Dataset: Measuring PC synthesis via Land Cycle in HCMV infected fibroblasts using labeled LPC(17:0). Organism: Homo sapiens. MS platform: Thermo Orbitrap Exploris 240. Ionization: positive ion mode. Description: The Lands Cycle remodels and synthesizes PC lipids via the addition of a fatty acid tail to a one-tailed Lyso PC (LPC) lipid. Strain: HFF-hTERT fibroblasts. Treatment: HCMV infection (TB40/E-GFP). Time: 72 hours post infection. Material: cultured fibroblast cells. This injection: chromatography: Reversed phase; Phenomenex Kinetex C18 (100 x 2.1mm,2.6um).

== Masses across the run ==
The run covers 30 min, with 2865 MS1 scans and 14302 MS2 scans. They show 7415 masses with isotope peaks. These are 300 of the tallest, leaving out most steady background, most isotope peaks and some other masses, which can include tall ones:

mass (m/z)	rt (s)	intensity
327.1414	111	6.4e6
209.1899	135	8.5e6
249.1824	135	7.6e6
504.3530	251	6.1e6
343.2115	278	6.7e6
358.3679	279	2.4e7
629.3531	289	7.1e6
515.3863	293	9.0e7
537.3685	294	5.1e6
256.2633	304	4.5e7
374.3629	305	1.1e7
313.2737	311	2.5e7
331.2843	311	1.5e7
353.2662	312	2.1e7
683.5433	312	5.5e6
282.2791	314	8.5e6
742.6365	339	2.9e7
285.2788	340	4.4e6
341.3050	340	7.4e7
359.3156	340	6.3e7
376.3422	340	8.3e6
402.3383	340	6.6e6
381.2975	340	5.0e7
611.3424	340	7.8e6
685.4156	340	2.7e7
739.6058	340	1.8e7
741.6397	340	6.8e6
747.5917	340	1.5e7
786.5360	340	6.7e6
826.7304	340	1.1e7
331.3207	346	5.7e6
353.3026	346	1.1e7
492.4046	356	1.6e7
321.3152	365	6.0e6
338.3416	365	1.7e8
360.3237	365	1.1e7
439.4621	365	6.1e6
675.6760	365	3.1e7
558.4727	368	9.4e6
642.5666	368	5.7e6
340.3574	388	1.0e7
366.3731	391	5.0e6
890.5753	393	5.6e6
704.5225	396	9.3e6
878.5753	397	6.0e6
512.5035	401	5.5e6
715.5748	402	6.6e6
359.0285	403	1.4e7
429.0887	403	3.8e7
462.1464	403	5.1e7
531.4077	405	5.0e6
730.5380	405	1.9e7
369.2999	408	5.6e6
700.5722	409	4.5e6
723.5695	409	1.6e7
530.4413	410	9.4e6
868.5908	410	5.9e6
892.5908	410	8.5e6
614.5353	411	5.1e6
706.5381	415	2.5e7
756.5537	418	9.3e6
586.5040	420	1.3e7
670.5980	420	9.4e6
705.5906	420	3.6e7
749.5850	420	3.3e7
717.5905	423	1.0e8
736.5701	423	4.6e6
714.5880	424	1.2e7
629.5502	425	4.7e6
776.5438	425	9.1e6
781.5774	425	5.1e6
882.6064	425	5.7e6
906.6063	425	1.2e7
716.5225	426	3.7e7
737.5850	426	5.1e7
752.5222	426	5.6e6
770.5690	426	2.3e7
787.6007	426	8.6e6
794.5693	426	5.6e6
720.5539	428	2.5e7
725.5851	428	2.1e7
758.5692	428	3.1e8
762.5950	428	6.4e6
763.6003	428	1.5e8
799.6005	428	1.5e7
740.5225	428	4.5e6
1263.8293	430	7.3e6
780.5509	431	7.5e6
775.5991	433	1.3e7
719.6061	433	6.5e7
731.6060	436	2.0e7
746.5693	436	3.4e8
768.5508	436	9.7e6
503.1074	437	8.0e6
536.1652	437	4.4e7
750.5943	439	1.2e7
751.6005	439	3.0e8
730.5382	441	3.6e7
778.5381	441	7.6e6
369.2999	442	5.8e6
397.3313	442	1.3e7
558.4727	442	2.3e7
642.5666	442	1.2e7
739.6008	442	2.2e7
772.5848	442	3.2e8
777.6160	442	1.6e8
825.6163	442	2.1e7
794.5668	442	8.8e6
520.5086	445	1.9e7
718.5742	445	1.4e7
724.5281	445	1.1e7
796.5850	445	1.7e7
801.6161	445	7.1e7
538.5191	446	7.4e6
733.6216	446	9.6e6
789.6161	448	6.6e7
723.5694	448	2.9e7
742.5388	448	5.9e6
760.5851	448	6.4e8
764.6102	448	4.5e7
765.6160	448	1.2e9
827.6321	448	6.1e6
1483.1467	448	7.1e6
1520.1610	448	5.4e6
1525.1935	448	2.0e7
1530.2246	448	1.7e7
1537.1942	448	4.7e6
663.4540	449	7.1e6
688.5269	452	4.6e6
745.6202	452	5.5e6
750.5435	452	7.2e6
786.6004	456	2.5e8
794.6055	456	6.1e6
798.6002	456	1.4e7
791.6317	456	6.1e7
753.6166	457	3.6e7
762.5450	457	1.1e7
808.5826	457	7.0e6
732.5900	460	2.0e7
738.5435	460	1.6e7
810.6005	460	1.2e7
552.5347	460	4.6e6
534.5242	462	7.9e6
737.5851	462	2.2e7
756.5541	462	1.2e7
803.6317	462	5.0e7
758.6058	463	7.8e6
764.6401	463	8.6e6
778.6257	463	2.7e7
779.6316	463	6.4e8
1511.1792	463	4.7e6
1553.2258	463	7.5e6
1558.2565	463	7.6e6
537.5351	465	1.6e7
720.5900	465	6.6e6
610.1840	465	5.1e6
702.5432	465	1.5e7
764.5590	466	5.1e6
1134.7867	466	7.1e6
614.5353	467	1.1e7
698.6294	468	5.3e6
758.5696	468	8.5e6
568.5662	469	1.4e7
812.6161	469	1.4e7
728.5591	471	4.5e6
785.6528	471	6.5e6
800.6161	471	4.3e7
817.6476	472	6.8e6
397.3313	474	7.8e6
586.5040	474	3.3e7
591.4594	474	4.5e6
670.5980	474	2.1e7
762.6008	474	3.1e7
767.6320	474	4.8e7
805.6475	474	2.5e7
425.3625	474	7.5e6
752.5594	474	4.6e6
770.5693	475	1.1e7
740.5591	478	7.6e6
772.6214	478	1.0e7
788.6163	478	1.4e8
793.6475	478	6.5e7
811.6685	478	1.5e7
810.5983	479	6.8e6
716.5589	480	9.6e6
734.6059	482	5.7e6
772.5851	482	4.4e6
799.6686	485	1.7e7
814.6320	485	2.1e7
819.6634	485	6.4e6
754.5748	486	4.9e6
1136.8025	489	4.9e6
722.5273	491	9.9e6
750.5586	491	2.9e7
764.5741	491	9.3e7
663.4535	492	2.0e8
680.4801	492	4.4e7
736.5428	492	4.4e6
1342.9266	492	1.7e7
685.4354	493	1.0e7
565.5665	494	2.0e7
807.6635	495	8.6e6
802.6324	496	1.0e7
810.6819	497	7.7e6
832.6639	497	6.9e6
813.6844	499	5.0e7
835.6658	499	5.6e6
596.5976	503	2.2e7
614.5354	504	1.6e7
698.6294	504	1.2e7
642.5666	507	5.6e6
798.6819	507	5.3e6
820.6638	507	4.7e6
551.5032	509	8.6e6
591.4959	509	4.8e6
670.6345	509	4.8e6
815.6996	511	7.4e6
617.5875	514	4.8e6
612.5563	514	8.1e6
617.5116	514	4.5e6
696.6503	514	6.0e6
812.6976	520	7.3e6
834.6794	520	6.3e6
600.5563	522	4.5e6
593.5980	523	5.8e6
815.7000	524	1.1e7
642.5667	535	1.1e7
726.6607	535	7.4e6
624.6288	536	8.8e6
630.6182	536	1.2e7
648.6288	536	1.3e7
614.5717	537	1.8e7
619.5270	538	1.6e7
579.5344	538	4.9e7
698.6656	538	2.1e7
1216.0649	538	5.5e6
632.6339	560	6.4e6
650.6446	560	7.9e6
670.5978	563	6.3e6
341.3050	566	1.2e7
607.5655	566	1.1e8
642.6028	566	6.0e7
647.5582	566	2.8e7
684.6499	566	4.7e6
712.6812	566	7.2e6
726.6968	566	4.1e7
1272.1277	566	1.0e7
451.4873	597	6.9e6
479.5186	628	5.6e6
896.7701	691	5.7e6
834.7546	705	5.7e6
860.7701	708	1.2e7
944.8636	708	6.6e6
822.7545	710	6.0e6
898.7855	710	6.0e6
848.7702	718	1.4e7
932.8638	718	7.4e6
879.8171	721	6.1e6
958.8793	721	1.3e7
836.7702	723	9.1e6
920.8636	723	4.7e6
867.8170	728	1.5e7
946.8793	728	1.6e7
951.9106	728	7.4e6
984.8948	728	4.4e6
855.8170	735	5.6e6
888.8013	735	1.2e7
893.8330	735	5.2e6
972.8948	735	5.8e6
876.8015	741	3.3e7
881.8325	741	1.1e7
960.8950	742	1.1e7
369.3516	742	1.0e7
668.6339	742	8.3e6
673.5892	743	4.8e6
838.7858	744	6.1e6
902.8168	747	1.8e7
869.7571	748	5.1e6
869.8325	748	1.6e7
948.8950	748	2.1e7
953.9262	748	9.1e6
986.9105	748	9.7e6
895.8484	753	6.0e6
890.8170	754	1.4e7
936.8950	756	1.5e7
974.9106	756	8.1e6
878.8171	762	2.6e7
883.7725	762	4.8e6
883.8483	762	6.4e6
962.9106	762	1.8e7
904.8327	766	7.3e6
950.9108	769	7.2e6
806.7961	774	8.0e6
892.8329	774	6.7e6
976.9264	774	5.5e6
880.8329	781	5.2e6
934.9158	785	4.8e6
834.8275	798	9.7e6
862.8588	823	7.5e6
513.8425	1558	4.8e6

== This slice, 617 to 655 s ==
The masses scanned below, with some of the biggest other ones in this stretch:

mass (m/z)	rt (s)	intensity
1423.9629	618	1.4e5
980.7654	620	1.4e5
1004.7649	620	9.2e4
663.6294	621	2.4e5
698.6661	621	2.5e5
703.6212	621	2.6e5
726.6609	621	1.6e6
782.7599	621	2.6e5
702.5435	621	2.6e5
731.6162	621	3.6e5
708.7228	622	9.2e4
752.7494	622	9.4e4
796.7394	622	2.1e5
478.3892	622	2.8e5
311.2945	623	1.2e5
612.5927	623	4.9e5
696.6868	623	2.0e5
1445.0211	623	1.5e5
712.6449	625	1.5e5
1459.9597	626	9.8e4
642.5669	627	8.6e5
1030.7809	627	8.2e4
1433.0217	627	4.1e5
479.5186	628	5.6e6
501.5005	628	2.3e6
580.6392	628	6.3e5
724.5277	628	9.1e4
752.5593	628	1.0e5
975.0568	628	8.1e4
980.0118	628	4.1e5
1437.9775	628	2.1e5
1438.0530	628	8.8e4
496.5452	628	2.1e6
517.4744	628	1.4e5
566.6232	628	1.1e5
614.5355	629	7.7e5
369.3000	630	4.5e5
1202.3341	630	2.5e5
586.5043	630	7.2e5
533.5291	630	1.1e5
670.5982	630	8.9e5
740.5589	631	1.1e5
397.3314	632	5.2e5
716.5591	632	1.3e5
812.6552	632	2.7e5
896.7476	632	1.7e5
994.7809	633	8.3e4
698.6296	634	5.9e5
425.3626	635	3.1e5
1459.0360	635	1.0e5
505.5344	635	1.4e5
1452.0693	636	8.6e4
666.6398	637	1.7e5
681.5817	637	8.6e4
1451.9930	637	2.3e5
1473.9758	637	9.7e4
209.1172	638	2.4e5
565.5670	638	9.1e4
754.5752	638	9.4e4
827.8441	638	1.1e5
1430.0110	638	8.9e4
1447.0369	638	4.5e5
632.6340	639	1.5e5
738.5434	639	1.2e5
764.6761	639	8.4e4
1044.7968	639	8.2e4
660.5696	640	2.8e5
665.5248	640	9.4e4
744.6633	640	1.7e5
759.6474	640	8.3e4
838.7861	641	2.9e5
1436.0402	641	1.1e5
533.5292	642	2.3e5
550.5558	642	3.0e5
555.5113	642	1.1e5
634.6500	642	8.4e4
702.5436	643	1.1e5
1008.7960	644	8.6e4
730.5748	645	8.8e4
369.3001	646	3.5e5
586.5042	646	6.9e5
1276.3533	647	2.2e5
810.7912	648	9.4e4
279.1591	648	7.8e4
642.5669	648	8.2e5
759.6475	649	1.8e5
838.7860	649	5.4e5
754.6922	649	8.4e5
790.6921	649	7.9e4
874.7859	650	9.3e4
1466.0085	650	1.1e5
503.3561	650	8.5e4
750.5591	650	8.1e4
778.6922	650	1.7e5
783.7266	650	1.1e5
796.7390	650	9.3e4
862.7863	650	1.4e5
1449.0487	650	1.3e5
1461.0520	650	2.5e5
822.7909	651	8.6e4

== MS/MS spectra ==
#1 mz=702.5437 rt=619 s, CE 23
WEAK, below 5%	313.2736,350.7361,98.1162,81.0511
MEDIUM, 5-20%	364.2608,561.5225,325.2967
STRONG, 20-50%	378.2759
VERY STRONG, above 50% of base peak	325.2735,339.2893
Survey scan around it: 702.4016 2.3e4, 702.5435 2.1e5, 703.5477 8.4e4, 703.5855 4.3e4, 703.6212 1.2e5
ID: Ion C39H77NO7P+, likely [M+H]+ of C39H76NO7P; structure open. Confidence 0.99. Class: Glycerophospholipids.
Assigned peaks: 561.5225: C37H69O3+ loss of C2H8NO4P; 378.2759: C19H41NO4P+; 364.2608: C18H39NO4P+; 339.2893: C21H39O3+; 325.2735: C20H37O3+; 313.2736: C19H37O3+

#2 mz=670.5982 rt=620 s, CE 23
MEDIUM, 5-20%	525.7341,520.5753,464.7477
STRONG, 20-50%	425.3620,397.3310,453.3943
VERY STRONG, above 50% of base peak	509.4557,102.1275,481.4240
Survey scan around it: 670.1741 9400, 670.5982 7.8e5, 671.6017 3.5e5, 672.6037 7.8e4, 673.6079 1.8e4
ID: Composition C40H80NO6+; not identified further. Confidence 0.99. Class: Glycerolipids.
Assigned peaks: 509.4557: C32H61O4+ loss of C8H19NO2; 481.4240: C30H57O4+ loss of C10H23NO2; 453.3943: C28H53O4+; 425.3620: C26H49O4+; 397.3310: C24H45O4+

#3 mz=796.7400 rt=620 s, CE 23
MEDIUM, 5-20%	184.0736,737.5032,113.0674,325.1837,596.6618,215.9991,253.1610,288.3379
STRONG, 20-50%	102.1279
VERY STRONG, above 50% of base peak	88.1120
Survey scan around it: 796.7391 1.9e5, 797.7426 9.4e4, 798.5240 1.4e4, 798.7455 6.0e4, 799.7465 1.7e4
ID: Composition C49H98NO6+; not identified further. Confidence 0.96.

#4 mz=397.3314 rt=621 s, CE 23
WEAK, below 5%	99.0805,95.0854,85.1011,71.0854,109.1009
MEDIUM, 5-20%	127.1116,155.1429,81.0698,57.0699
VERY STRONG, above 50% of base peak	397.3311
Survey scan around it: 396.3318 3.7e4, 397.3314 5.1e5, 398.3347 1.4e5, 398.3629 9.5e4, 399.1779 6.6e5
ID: Composition C24H45O4+; not identified further. Confidence 0.99. Class: Fatty Acyls.
Assigned peaks: 397.3311: precursor; 155.1429: C10H19O+; 127.1116: C8H15O+; 109.1009: C8H13+; 99.0805: C6H11O+; 95.0854: C7H11+; 85.1011: C6H13+; 81.0698: C6H9+; 71.0854: C5H11+; 57.0699: C4H9+

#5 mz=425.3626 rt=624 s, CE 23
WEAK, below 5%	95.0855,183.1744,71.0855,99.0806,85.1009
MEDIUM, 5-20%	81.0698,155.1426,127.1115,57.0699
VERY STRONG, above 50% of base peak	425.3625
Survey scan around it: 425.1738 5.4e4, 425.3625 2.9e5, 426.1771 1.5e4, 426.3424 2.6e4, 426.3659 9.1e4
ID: Composition C26H49O4+; not identified further. Possibly formed in the source. Confidence 1.00.
Assigned peaks: 425.3625: precursor; 183.1744: C12H23O+; 155.1426: C10H19O+; 127.1115: C8H15O+; 99.0806: C6H11O+; 95.0855: C7H11+; 85.1009: C6H13+; 81.0698: C6H9+; 71.0855: C5H11+; 57.0699: C4H9+

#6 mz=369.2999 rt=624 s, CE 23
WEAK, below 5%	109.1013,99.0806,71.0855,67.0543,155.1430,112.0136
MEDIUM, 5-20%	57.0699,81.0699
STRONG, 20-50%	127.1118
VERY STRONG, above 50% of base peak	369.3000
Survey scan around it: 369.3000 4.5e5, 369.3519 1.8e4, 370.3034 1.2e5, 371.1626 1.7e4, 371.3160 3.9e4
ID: Composition C22H41O4+; not identified further. Possibly formed in the source. Confidence 1.00.
Assigned peaks: 369.3000: precursor; 155.1430: C10H19O+; 127.1118: C8H15O+; 109.1013: C8H13+; 99.0806: C6H11O+; 81.0699: C6H9+; 71.0855: C5H11+; 67.0543: C5H7+; 57.0699: C4H9+

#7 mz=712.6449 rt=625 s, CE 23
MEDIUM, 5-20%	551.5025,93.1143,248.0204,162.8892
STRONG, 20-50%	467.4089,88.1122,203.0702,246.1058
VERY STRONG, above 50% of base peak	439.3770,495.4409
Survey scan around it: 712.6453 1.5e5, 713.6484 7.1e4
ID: Composition C43H86NO6+; not identified further. Confidence 1.00.
Assigned peaks: 551.5025: C35H67O4+ loss of C8H19NO2; 495.4409: C31H59O4+; 467.4089: C29H55O4+; 439.3770: C27H51O4+

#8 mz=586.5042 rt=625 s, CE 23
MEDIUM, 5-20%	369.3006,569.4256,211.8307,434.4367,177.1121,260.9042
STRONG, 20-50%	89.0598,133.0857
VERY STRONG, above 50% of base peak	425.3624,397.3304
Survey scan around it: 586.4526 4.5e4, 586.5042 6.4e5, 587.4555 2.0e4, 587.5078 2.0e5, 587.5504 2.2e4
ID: Ion formula probably C34H68NO6+.
Assigned peaks: 434.4367: C29H56NO+ loss of C5H12O5; 425.3624: C26H49O4+ loss of C8H19NO2; 397.3304: C24H45O4+ loss of C10H23NO2; 369.3006: C22H41O4+

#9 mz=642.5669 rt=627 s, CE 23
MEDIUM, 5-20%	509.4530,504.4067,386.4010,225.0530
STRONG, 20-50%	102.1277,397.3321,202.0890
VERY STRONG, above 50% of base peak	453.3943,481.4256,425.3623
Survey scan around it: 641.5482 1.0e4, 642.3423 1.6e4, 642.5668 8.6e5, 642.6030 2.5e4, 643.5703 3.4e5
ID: Composition C38H76NO6+; not identified further. Confidence 0.99. Class: Glycerolipids.
Assigned peaks: 481.4256: C30H57O4+ loss of C8H19NO2; 453.3943: C28H53O4+ loss of C10H23NO2; 425.3623: C26H49O4+; 397.3321: C24H45O4+

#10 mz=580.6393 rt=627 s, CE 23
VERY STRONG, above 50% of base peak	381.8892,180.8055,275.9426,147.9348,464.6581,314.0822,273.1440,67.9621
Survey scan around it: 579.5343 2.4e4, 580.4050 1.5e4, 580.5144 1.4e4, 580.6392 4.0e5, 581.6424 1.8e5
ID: Likely inorganic or metal-containing ion. Confidence 0.65.

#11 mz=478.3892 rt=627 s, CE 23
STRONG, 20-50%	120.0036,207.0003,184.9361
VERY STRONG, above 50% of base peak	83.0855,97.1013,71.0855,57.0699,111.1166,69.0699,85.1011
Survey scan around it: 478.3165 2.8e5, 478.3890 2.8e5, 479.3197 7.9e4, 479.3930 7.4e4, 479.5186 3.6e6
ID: Ion formula probably C29H52NO4+. Confidence 0.85.
Assigned peaks: 111.1166: C8H15+; 97.1013: C7H13+; 85.1011: C6H13+; 83.0855: C6H11+; 71.0855: C5H11+; 69.0699: C5H9+; 57.0699: C4H9+

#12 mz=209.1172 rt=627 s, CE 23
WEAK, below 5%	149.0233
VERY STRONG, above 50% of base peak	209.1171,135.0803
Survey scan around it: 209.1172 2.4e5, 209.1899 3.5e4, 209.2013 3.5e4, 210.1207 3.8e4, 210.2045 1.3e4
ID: Composition C12H17O3+; not identified further. Confidence 0.99.
Assigned peaks: 209.1171: precursor; 135.0803: C9H11O+ loss of C3H6O2

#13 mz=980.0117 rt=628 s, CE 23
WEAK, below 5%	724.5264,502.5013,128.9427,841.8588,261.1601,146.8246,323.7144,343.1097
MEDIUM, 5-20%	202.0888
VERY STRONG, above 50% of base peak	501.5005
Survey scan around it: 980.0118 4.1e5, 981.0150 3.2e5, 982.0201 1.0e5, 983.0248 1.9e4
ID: Ion formula probably C66H132NaO2+. Another ion of the same compound would help confirm this. Confidence 0.83.
Assigned peaks: 501.5005: C33H66NaO+

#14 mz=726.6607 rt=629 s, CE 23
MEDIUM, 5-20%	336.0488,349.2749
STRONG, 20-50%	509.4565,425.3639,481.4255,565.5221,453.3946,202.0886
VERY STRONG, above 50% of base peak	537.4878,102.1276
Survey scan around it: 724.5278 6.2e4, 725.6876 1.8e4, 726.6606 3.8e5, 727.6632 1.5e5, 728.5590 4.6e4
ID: Composition C44H88NO6+; not identified further. Confidence 0.99. Class: Glycerolipids.
Assigned peaks: 537.4878: C34H65O4+ loss of C10H23NO2; 509.4565: C32H61O4+; 481.4255: C30H57O4+; 453.3946: C28H53O4+

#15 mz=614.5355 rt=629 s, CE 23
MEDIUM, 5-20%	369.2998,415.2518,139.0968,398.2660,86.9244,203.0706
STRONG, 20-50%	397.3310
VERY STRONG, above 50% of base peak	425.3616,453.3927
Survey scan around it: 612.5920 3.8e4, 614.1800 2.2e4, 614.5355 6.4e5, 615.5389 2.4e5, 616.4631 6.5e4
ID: Ion C36H72NO6+, likely [M+NH4]+ of C36H68O6; structure open. Confidence 0.97. Class: Glycerolipids.
Assigned peaks: 453.3927: C28H53O4+ loss of C8H19NO2; 425.3616: C26H49O4+ loss of C10H23NO2; 397.3310: C24H45O4+; 369.2998: C22H41O4+

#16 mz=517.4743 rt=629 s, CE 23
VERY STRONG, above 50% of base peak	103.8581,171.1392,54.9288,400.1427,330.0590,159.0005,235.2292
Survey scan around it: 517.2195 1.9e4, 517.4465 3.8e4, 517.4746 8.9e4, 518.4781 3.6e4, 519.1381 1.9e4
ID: Ion formula probably C33H66KO+. Another ion of the same compound would help confirm this.

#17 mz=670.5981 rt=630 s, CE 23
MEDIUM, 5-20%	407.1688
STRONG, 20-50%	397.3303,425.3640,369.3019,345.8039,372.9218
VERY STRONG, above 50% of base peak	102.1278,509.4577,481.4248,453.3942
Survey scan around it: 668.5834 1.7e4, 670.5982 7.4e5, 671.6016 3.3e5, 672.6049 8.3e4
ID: Composition C40H80NO6+; not identified further. Confidence 0.99. Class: Glycerolipids.
Assigned peaks: 509.4577: C32H61O4+ loss of C8H19NO2; 481.4248: C30H57O4+ loss of C10H23NO2; 453.3942: C28H53O4+; 397.3303: C24H45O4+

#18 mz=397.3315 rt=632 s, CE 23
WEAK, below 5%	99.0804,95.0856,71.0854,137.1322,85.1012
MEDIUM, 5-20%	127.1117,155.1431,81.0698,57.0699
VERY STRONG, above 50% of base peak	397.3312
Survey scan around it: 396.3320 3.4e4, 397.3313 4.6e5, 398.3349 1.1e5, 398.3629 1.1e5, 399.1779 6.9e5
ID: Composition C24H45O4+; not identified further. Confidence 0.99. Class: Fatty Acyls. Possibly formed in the source.
Assigned peaks: 397.3312: precursor; 155.1431: C10H19O+; 137.1322: C10H17+; 127.1117: C8H15O+; 99.0804: C6H11O+; 95.0856: C7H11+; 85.1012: C6H13+; 81.0698: C6H9+; 71.0854: C5H11+; 57.0699: C4H9+

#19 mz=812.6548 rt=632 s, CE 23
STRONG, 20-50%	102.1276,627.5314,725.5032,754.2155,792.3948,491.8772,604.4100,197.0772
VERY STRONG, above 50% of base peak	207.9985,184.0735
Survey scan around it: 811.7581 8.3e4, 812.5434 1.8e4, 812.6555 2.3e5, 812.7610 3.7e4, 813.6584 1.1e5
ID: Formula only (level 4): ion C47H91NO7P+; adduct uncertain.
Assigned peaks: 184.0735: C5H15NO4P+; 102.1276: C6H16N+

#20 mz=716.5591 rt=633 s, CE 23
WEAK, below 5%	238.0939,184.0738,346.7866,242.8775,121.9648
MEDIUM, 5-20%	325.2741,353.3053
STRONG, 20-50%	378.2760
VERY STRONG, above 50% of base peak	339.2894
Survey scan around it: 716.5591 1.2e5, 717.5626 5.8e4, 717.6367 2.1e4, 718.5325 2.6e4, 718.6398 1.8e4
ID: Ion C40H79NO7P+, likely [M+H]+ of C40H78NO7P; structure open. Confidence 0.95.
Assigned peaks: 378.2760: C19H41NO4P+; 353.3053: C22H41O3+; 339.2894: C21H39O3+; 325.2741: C20H37O3+

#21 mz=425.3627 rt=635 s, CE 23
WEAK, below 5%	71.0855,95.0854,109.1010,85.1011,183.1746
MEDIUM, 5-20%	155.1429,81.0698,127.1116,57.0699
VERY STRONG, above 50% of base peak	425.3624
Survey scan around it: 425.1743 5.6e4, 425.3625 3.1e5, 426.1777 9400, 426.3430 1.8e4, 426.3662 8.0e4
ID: Composition C26H49O4+; not identified further. Possibly formed in the source. Confidence 1.00.
Assigned peaks: 425.3624: precursor; 183.1746: C12H23O+; 155.1429: C10H19O+; 127.1116: C8H15O+; 109.1010: C8H13+; 95.0854: C7H11+; 85.1011: C6H13+; 81.0698: C6H9+; 71.0855: C5H11+; 57.0699: C4H9+

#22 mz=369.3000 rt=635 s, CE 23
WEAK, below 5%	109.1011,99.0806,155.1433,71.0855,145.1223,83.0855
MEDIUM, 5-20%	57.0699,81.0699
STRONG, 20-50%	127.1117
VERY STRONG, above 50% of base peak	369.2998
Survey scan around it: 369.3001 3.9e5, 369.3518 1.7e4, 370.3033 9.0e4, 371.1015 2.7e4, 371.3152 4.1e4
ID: Composition C22H41O4+; not identified further. Confidence 1.00. Class: Fatty Acyls. Possibly formed in the source.
Assigned peaks: 369.2998: precursor; 155.1433: C10H19O+; 145.1223: C8H17O2+; 127.1117: C8H15O+; 109.1011: C8H13+; 99.0806: C6H11O+; 83.0855: C6H11+; 81.0699: C6H9+; 71.0855: C5H11+; 57.0699: C4H9+

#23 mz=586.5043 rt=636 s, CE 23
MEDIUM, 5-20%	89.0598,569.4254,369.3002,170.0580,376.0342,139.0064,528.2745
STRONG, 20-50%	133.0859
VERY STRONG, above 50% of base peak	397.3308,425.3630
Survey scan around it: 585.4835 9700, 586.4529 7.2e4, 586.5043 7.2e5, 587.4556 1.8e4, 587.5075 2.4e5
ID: Ion formula probably C34H68NO6+.
Assigned peaks: 425.3630: C26H49O4+ loss of C8H19NO2; 397.3308: C24H45O4+ loss of C10H23NO2; 369.3002: C22H41O4+

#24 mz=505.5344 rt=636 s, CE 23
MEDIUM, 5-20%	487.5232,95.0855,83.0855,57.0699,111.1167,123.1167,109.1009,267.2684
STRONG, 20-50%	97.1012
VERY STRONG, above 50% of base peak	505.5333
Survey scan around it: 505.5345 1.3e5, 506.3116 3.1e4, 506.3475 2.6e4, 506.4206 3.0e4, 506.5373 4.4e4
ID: Ion formula probably C35H69O+. Confidence 0.64.
Assigned peaks: 505.5333: precursor; 487.5232: C35H67+ loss of H2O; 267.2684: C18H35O+; 123.1167: C9H15+; 111.1167: C8H15+; 109.1009: C8H13+; 97.1012: C7H13+; 95.0855: C7H11+; 83.0855: C6H11+; 57.0699: C4H9+
Ranked candidates for C35H70O2 [M+H-H2O]+: 12% ethyl tritriacontanoate, CCCCCCCCCCCCCCCCCCCCCCCCCCCCCCCCC(=O)OCC; 88% none of these

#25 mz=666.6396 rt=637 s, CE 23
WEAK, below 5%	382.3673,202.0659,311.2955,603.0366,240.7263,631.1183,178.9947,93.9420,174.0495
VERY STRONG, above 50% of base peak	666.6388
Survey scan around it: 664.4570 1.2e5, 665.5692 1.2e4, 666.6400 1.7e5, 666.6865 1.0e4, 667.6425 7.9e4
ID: Ion formula probably C42H84NO4+.

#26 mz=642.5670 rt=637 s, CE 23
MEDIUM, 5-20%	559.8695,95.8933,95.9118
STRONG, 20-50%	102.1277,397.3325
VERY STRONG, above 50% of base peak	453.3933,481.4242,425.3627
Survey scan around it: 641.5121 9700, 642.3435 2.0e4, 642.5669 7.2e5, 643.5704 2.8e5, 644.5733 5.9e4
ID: Composition C38H76NO6+; not identified further. Confidence 0.99. Class: Glycerolipids.
Assigned peaks: 481.4242: C30H57O4+ loss of C8H19NO2; 453.3933: C28H53O4+ loss of C10H23NO2; 425.3627: C26H49O4+

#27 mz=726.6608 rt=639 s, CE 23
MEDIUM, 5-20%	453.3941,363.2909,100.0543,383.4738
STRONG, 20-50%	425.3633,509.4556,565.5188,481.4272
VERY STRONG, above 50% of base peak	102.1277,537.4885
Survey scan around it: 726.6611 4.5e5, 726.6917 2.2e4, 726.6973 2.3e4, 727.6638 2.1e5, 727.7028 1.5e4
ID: Composition C44H88NO6+; not identified further. Confidence 0.99. Class: Glycerolipids.
Assigned peaks: 565.5188: C36H69O4+ loss of C8H19NO2; 537.4885: C34H65O4+ loss of C10H23NO2; 509.4556: C32H61O4+; 453.3941: C28H53O4+; 425.3633: C26H49O4+

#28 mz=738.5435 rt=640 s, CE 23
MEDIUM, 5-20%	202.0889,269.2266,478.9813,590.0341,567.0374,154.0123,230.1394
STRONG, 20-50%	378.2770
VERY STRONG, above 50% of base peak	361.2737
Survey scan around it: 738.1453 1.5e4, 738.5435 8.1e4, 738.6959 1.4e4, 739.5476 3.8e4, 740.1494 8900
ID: Composition C42H77NO7P+; not identified further. Confidence 1.00. Class: Glycerophospholipids.
Assigned peaks: 378.2770: C19H41NO4P+; 361.2737: C23H37O3+; 269.2266: C20H29+; 230.1394: C11H20NO4+

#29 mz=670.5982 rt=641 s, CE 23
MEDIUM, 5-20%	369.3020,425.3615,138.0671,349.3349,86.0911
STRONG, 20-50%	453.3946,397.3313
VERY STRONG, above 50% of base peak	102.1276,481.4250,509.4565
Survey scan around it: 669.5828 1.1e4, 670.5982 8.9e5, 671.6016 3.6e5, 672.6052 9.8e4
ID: Composition C40H80NO6+; not identified further. Confidence 0.99. Class: Glycerolipids.
Assigned peaks: 509.4565: C32H61O4+ loss of C8H19NO2; 481.4250: C30H57O4+ loss of C10H23NO2; 453.3946: C28H53O4+; 425.3615: C26H49O4+; 397.3313: C24H45O4+; 138.0671: C8H10O2+•

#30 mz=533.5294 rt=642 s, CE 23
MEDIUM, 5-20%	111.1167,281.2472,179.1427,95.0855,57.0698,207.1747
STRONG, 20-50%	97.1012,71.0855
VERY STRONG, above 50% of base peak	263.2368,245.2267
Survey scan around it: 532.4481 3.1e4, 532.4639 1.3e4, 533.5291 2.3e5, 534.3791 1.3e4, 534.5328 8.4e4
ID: Ion formula probably C36H69O2+. Confidence 0.81.
Assigned peaks: 281.2472: C18H33O2+; 263.2368: C18H31O+; 245.2267: C18H29+; 207.1747: C14H23O+; 179.1427: C12H19O+; 111.1167: C8H15+; 97.1012: C7H13+; 95.0855: C7H11+; 71.0855: C5H11+; 57.0698: C4H9+

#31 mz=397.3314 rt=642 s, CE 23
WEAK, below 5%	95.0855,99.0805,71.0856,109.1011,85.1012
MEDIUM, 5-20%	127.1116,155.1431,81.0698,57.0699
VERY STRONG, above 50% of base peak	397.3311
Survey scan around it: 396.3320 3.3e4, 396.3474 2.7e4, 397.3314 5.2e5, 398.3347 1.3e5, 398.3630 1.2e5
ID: Composition C24H45O4+; not identified further. Possibly formed in the source. Confidence 0.99.
Assigned peaks: 397.3311: precursor; 155.1431: C10H19O+; 127.1116: C8H15O+; 109.1011: C8H13+; 99.0805: C6H11O+; 95.0855: C7H11+; 85.1012: C6H13+; 81.0698: C6H9+; 71.0856: C5H11+; 57.0699: C4H9+

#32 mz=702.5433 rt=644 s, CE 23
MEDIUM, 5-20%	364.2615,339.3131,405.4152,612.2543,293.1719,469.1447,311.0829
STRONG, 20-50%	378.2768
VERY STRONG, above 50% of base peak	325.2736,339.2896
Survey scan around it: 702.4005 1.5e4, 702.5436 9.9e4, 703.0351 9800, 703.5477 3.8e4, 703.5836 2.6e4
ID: Ion C39H77NO7P+, likely [M+H]+ of C39H76NO7P; structure open. Confidence 0.97. Class: Glycerophospholipids.
Assigned peaks: 378.2768: C19H41NO4P+; 364.2615: C18H39NO4P+; 339.2896: C21H39O3+; 325.2736: C20H37O3+

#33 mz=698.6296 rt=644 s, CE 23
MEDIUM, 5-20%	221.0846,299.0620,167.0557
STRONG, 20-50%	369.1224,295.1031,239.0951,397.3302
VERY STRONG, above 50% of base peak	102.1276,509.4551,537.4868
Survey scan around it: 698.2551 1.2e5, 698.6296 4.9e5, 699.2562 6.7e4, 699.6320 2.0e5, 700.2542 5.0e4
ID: Composition C42H84NO6+; not identified further. Confidence 0.99. Class: Glycerolipids.
Assigned peaks: 537.4868: C34H65O4+ loss of C8H19NO2; 509.4551: C32H61O4+ loss of C10H23NO2; 397.3302: C24H45O4+; 167.0557: C5H11O6+

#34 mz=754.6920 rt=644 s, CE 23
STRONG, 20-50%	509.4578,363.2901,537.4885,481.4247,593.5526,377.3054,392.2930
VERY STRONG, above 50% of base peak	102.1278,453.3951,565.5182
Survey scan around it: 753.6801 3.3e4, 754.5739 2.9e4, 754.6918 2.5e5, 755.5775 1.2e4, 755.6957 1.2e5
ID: Composition C46H92NO6+; not identified further. Confidence 0.99. Class: Glycerolipids.
Assigned peaks: 565.5182: C36H69O4+ loss of C10H23NO2; 537.4885: C34H65O4+; 509.4578: C32H61O4+; 481.4247: C30H57O4+; 453.3951: C28H53O4+; 392.2930: C24H40O4+•; 377.3054: C24H41O3+; 363.2901: C23H39O3+

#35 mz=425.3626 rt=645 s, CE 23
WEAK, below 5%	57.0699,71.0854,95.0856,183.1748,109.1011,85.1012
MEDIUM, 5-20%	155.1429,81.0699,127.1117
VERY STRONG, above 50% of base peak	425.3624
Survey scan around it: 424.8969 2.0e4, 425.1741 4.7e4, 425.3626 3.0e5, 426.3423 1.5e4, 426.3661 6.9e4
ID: Composition C26H49O4+; not identified further. Possibly formed in the source. Confidence 1.00.
Assigned peaks: 425.3624: precursor; 183.1748: C12H23O+; 155.1429: C10H19O+; 127.1117: C8H15O+; 109.1011: C8H13+; 95.0856: C7H11+; 85.1012: C6H13+; 81.0699: C6H9+; 71.0854: C5H11+; 57.0699: C4H9+

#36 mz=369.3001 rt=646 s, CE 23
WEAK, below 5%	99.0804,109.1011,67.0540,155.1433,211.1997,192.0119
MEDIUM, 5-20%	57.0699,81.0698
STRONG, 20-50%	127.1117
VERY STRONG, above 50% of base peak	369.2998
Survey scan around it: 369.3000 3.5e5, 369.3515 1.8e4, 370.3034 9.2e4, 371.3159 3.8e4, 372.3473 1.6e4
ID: Composition C22H41O4+; not identified further. Confidence 1.00. Class: Fatty Acyls. Possibly formed in the source.
Assigned peaks: 369.2998: precursor; 127.1117: C8H15O+; 109.1011: C8H13+; 99.0804: C6H11O+; 81.0698: C6H9+; 57.0699: C4H9+

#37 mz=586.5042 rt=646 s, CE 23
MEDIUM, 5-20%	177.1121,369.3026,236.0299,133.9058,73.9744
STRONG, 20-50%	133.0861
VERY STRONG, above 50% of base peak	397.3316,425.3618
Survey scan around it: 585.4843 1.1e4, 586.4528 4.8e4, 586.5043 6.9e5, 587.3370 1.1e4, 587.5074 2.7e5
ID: Ion formula probably C34H68NO6+.
Assigned peaks: 425.3618: C26H49O4+ loss of C8H19NO2; 397.3316: C24H45O4+ loss of C10H23NO2

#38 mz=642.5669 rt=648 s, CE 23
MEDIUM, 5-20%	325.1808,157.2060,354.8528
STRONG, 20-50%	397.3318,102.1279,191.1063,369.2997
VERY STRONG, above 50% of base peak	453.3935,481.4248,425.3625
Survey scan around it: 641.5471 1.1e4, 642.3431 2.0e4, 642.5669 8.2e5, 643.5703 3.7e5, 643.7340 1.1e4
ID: Composition C38H76NO6+; not identified further. Confidence 1.00. Class: Glycerolipids.
Assigned peaks: 481.4248: C30H57O4+ loss of C8H19NO2; 453.3935: C28H53O4+ loss of C10H23NO2; 425.3625: C26H49O4+; 397.3318: C24H45O4+; 369.2997: C22H41O4+; 191.1063: C12H15O2+

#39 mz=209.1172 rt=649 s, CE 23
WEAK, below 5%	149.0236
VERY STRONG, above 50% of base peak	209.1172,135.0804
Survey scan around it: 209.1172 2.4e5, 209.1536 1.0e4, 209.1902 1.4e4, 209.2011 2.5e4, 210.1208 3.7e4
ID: Composition C12H17O3+; not identified further. Confidence 0.90.
Assigned peaks: 209.1172: precursor; 135.0804: C9H11O+ loss of C3H6O2
Ranked candidates for C12H16O3 [M+H]+: 11% ethyl 2-(4-methoxyphenyl)propanoate, CCOC(=O)C(C)c1ccc(OC)cc1; 89% none of these

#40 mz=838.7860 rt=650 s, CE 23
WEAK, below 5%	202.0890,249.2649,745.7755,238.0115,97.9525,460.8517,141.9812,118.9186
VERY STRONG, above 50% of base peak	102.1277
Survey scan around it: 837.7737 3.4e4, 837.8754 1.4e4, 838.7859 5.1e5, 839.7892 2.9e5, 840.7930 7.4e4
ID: Composition C52H104NO6+; not identified further. Confidence 0.90.

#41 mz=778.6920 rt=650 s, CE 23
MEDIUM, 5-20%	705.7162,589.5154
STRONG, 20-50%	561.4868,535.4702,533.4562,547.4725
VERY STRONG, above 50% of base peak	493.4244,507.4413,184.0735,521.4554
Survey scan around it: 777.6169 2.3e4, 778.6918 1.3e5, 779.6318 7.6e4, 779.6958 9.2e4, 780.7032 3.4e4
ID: Level 3: TG 45:2 | C48H88O6 | [M+NH4]+.
Assigned peaks: 561.4868: C36H65O4+; 547.4725: C35H63O4+; 533.4562: C34H61O4+; 521.4554: C33H61O4+; 507.4413: C32H59O4+; 493.4244: C31H57O4+

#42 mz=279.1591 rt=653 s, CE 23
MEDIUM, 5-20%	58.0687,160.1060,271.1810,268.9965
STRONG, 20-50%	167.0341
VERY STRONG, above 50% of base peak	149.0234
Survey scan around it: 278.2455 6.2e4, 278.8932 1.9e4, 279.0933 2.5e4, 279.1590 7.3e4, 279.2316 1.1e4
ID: Ion C16H23O4+, likely [M+H]+ of C16H22O4; structure open. Confidence 0.93.
Assigned peaks: 167.0341: C8H7O4+ loss of C8H16; 149.0234: C8H5O3+ loss of C8H18O
Ranked candidates for C16H22O4 [M+H]+: 20% Octyl hydrogen phthalate, CCCCCCCCOC(=O)c1ccccc1C(=O)O; 5% Diisobutyl phthalate, CC(C)COC(=O)c1ccccc1C(=O)OCC(C)C; 5% Dibutyl phthalate, CCCCOC(=O)c1ccccc1C(=O)OCCCC; 70% none of these

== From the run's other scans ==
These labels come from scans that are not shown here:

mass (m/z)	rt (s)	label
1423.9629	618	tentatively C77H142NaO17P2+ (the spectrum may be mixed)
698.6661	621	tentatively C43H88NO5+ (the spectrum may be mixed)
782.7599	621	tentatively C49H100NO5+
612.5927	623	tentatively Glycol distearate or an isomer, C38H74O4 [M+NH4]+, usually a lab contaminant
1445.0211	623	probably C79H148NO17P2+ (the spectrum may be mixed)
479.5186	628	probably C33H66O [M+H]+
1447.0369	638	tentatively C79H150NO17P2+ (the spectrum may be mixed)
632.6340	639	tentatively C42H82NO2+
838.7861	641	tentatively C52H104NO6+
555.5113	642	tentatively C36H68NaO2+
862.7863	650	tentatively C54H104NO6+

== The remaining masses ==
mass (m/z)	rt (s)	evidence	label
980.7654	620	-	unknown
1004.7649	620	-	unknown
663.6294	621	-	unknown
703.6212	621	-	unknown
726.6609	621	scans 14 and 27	C44H88NO6+
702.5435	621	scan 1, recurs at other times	probably C39H76NO7P [M+H]+ (perhaps background, or a peak's tail)
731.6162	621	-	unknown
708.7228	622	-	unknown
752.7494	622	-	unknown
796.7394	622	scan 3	C49H98NO6+
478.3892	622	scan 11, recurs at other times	tentatively C29H52NO4+ (perhaps background, or a peak's tail)
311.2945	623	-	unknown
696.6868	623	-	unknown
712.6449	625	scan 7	C43H86NO6+
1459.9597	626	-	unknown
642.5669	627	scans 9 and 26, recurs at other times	C38H76NO6+ (perhaps background, or a peak's tail)
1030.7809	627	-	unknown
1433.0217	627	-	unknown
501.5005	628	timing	probably [M+Na]+ of the molecule that gives 479.5186 (C33H66O)
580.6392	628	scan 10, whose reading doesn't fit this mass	unknown
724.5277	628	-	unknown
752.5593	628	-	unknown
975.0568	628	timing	probably [2M+NH4]+ of the molecule that gives 479.5186 (C33H66O)
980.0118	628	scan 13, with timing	probably [2M+Na]+ of the molecule that gives 479.5186 (C33H66O)
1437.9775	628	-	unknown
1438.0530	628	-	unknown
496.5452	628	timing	probably [M+NH4]+ of the molecule that gives 479.5186 (C33H66O)
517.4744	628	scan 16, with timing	probably [M+K]+ of the molecule that gives 479.5186 (C33H66O)
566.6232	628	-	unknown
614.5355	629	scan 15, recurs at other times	probably C36H68O6 [M+NH4]+ (perhaps background, or a peak's tail)
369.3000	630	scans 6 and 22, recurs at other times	C22H41O4+ (perhaps background, or a peak's tail)
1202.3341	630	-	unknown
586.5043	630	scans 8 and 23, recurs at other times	tentatively C34H68NO6+ (perhaps background, or a peak's tail)
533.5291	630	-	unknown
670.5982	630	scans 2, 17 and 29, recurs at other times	C40H80NO6+ (perhaps background, or a peak's tail)
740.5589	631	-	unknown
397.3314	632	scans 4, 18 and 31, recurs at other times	C24H45O4+ (perhaps background, or a peak's tail)
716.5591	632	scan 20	probably C40H78NO7P [M+H]+
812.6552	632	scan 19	C47H91NO7P+
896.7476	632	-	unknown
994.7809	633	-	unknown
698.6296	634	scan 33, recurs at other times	C42H84NO6+ (perhaps background, or a peak's tail)
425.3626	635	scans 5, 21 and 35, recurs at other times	C26H49O4+ (perhaps background, or a peak's tail)
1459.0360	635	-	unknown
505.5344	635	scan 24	tentatively C35H69O+
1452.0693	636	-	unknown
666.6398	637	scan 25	tentatively C42H84NO4+
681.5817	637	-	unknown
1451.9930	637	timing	probably [M+Na]+ of the molecule that gives 1447.0369 (tentatively C79H146O17P2)
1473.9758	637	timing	probably [M+2Na-H]+ of the molecule that gives 1447.0369 (tentatively C79H146O17P2)
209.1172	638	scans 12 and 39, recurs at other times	C12H17O3+ (perhaps background, or a peak's tail)
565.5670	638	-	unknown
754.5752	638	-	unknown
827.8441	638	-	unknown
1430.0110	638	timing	probably [M+H]+ of the molecule that gives 1447.0369 (tentatively C79H146O17P2)
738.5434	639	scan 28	C42H77NO7P+
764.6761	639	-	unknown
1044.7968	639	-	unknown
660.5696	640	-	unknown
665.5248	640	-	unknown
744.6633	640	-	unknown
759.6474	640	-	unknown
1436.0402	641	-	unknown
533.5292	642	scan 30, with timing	probably [M+H]+ of the molecule that gives 555.5113 (tentatively C36H68O2)
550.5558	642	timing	probably [M+NH4]+ of the molecule that gives 555.5113 (tentatively C36H68O2)
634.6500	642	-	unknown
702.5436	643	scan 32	probably C39H76NO7P [M+H]+
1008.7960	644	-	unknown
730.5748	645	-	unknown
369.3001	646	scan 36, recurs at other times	C22H41O4+ (perhaps background, or a peak's tail)
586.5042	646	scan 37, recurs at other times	tentatively C34H68NO6+ (perhaps background, or a peak's tail)
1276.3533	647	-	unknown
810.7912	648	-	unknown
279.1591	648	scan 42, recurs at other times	probably C16H22O4 [M+H]+ (perhaps background, or a peak's tail)
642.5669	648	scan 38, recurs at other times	C38H76NO6+ (perhaps background, or a peak's tail)
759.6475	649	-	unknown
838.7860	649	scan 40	C52H104NO6+
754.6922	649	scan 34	C46H92NO6+
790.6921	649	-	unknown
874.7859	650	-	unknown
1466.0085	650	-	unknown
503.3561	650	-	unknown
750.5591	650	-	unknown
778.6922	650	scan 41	TG 45:2, C48H88O6 [M+NH4]+
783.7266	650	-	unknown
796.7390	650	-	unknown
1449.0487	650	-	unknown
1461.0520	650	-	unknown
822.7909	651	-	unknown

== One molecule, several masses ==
- At 628 s, 6 masses probably come from one molecule, C33H66O: 479.5186 [M+H]+, 501.5005 [M+Na]+, 496.5452 [M+NH4]+, 517.4744 [M+K]+, 980.0118 [2M+Na]+ and 975.0568 [2M+NH4]+.
- At 638 s, 4 masses probably come from one molecule, C79H146O17P2: 1447.0369 [M+NH4]+, 1430.0110 [M+H]+, 1451.9930 [M+Na]+ and 1473.9758 [M+2Na-H]+.
- At 642 s, 3 masses probably come from one molecule, C36H68O2: 555.5113 [M+Na]+, 533.5292 [M+H]+ and 550.5558 [M+NH4]+.